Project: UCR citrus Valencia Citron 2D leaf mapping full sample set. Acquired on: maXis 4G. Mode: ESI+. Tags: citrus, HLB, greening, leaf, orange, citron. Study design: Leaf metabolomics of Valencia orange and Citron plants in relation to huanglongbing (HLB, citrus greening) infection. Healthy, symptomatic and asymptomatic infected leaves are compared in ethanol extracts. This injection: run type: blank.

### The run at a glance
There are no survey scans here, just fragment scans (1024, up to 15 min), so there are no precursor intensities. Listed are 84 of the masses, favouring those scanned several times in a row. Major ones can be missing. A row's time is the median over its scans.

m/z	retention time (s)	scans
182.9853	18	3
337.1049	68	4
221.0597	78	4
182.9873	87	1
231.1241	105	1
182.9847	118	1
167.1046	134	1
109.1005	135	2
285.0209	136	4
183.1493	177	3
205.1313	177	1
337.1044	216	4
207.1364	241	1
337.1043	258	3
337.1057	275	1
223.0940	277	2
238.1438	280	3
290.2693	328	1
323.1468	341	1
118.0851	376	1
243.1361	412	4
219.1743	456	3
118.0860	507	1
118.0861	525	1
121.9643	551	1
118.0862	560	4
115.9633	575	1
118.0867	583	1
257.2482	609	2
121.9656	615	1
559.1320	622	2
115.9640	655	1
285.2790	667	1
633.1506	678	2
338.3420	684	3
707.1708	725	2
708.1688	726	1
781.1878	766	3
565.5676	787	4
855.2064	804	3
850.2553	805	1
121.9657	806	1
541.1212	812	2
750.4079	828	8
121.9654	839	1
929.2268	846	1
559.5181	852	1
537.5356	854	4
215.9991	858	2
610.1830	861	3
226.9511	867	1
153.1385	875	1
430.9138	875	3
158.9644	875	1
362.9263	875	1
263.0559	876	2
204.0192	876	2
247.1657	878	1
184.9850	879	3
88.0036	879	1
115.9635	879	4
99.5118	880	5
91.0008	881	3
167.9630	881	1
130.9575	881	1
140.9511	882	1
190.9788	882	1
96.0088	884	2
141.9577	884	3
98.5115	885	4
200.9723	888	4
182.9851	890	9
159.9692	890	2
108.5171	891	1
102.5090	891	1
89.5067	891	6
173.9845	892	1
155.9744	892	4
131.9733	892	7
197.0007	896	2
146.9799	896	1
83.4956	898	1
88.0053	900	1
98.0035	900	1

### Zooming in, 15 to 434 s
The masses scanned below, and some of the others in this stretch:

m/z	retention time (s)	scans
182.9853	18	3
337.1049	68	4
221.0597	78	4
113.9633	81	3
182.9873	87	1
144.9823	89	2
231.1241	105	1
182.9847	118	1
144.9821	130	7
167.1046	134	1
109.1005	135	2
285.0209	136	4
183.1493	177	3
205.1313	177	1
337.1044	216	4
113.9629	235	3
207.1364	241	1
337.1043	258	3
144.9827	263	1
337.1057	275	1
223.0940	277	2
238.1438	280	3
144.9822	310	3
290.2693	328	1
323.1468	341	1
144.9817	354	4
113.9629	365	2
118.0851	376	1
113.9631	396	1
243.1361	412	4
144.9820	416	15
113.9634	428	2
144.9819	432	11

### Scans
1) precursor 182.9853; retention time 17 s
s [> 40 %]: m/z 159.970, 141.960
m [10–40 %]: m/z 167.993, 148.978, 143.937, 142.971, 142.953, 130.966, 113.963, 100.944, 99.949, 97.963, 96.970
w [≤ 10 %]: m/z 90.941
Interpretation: Reads as inorganic or metal-containing ion. This scan alone may not settle the call. Estimated probability 0.78.

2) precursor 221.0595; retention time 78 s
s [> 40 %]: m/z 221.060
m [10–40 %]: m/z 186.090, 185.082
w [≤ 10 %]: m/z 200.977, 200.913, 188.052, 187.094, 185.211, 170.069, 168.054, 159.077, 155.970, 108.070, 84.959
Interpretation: Tentative composition C10H10ClN4+. Estimated probability 0.57.
Assigned peaks:
221.060 = C10H10ClN4+ (precursor)
185.082 = C10H9N4+

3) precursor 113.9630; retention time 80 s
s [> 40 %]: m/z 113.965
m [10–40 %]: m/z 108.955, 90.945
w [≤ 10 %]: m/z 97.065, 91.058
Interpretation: Reads as inorganic or metal-containing ion. This scan alone may not settle the call. Estimated probability 0.77.

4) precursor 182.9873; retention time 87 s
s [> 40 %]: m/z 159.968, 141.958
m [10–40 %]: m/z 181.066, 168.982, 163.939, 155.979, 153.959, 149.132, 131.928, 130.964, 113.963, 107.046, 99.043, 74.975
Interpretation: Tentative composition C9H4NaOS+. This scan alone may not settle the call. Much of the strong signal is not assigned to this ion.

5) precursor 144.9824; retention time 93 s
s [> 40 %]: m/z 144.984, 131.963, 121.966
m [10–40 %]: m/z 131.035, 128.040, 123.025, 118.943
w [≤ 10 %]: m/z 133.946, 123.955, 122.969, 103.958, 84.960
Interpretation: Tentative composition C5H2N2NaS+. This scan alone may not settle the call. Much of the strong signal is not assigned to this ion.

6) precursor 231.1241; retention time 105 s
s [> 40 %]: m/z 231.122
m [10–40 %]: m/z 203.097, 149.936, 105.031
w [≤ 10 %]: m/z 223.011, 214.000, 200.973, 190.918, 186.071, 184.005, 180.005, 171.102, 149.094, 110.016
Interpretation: Tentative composition C12H15N4O+. This scan alone may not settle the call.

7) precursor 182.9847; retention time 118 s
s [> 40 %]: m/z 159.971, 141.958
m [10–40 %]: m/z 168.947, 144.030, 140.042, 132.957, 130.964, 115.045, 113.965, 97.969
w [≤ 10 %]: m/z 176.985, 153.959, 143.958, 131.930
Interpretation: Reads as inorganic or metal-containing ion. This scan alone may not settle the call. Estimated probability 0.78.

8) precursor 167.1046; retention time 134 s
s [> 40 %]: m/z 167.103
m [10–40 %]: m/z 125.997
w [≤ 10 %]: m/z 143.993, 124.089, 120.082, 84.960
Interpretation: Tentative composition C6H11N6+. This scan alone may not settle the call.

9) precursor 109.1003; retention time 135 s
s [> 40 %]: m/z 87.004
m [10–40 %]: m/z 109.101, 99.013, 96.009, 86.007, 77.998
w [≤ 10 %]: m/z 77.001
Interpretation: Tentative composition C8H13+. This scan alone may not settle the call. Much of the strong signal is not assigned to this ion.

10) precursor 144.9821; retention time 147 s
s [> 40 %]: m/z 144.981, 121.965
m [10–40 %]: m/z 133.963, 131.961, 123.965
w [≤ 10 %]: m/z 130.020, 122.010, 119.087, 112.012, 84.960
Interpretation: Reads as inorganic or metal-containing ion. Estimated probability 0.80.

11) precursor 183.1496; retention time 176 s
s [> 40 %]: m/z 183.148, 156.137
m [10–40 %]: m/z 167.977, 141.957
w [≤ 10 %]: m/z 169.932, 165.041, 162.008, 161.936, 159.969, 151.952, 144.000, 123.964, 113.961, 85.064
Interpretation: Ion C10H19N2O+, likely [M+H]+ of C10H18N2O; structure open. This scan alone may not settle the call. Estimated probability 0.86.
Assigned peaks:
183.148 = C10H19N2O+ (precursor)
156.137 = C9H18NO+
85.064 = C5H9O+

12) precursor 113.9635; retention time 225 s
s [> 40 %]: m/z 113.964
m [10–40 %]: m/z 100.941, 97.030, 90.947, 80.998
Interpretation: Reads as inorganic or metal-containing ion. This scan alone may not settle the call. Estimated probability 0.76.

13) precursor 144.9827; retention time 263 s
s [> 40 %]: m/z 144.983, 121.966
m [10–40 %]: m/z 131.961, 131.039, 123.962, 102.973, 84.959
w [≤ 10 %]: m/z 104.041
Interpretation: The ion is C5H2N2NaS+. This scan alone may not settle the call. Much of the strong signal is not assigned to this ion.

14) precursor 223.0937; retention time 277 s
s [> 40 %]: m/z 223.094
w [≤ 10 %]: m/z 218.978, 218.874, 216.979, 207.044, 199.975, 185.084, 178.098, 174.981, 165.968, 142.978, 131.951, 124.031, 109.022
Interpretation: Tentative composition C10H16NaO4+. This ion alone may not settle the call.

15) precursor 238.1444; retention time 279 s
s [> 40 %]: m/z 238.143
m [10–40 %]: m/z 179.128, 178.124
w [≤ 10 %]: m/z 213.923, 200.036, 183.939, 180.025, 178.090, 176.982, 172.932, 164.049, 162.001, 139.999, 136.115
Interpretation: Tentative composition C13H20NO3+.

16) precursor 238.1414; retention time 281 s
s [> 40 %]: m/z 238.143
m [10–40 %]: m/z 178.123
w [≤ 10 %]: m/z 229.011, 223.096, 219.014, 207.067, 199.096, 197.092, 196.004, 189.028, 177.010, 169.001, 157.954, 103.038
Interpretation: Tentative composition C13H20NO3+. This scan alone may not settle the call.

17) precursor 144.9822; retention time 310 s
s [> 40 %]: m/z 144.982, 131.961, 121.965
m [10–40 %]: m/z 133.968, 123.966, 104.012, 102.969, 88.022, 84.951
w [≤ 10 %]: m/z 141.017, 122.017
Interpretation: Tentative composition C5H2N2NaS+. Much of the strong signal is not assigned to this ion.

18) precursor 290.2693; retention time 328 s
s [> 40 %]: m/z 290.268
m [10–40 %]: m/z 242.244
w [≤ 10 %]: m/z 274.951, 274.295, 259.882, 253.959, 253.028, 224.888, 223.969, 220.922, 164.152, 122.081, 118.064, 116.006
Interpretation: Tentative composition C16H36NO3+. This scan alone may not settle the call.

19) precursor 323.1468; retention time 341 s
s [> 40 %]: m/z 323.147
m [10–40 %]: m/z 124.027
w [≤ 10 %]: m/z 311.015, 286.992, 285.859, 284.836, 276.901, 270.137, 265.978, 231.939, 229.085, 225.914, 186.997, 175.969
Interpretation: The ion is C15H24NaO6+. This ion alone may not settle the call.

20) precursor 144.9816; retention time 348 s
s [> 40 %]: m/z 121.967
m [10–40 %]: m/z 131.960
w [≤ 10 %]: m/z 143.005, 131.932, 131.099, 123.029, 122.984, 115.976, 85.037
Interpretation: Reads as chromium adduct ion (CrC2H7NO3+). This scan alone may not settle the call. Estimated probability 0.78.

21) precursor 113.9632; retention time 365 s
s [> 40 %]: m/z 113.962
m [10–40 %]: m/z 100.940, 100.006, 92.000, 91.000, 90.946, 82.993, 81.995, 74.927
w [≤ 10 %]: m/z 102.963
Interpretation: Reads as inorganic or metal-containing ion. This scan alone may not settle the call. Estimated probability 0.74.

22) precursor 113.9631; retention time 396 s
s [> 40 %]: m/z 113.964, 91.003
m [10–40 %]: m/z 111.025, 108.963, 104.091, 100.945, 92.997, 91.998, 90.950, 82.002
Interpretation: Reads as inorganic or metal-containing ion. This scan alone may not settle the call. Estimated probability 0.69.

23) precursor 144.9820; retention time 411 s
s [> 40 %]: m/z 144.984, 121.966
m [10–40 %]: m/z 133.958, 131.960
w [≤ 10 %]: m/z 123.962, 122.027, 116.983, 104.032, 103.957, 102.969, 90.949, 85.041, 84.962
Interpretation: Reads as inorganic or metal-containing ion. Estimated probability 0.80.

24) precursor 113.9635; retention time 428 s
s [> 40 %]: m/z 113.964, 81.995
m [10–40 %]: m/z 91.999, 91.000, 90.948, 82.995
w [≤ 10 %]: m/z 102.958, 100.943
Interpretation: Reads as inorganic or metal-containing ion. This scan alone may not settle the call. Estimated probability 0.53.

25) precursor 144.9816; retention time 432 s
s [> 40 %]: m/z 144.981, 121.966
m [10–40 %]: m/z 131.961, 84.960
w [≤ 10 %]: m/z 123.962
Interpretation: Reads as inorganic or metal-containing ion. Estimated probability 0.80.

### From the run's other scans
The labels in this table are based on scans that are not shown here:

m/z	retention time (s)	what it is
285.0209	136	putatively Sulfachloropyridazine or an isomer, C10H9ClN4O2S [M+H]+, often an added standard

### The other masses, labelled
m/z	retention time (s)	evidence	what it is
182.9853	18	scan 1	probably an inorganic or metal-containing ion
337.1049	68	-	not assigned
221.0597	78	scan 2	tentatively C10H10ClN4+
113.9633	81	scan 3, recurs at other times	probably an inorganic or metal-containing ion (perhaps background, or a peak's tail)
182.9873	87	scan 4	tentatively C9H4NaOS+ (the spectrum may be mixed)
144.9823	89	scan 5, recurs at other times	tentatively C5H2N2NaS+ (the spectrum may be mixed) (perhaps background, or a peak's tail)
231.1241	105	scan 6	tentatively C12H15N4O+
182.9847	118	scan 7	probably an inorganic or metal-containing ion
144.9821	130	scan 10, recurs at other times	probably an inorganic or metal-containing ion (perhaps background, or a peak's tail)
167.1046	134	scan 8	tentatively C6H11N6+
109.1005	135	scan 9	tentatively C8H13+ (the spectrum may be mixed)
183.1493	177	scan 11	probably C10H18N2O [M+H]+
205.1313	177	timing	probably [M+Na]+ of the molecule that gives 183.1493 (C10H18N2O)
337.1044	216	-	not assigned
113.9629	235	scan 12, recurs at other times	probably an inorganic or metal-containing ion (perhaps background, or a peak's tail)
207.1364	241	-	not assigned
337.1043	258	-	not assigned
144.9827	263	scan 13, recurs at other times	probably C5H2N2NaS+ (the spectrum may be mixed) (perhaps background, or a peak's tail)
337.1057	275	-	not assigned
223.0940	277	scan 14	tentatively C10H16NaO4+
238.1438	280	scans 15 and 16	tentatively C13H20NO3+
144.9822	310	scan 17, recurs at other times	tentatively C5H2N2NaS+ (the spectrum may be mixed) (perhaps background, or a peak's tail)
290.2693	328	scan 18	tentatively C16H36NO3+
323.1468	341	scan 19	probably C15H24NaO6+
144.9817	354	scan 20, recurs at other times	probably a chromium adduct ion (perhaps background, or a peak's tail)
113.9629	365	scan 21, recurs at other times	probably an inorganic or metal-containing ion (perhaps background, or a peak's tail)
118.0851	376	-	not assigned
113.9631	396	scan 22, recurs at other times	probably an inorganic or metal-containing ion (perhaps background, or a peak's tail)
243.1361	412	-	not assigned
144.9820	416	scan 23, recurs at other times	probably an inorganic or metal-containing ion (perhaps background, or a peak's tail)
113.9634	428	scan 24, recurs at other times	probably an inorganic or metal-containing ion (perhaps background, or a peak's tail)
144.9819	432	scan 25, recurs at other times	probably an inorganic or metal-containing ion (perhaps background, or a peak's tail)

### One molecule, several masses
- At 177 s, 2 masses probably come from one molecule, C10H18N2O: 183.1493 [M+H]+ and 205.1313 [M+Na]+.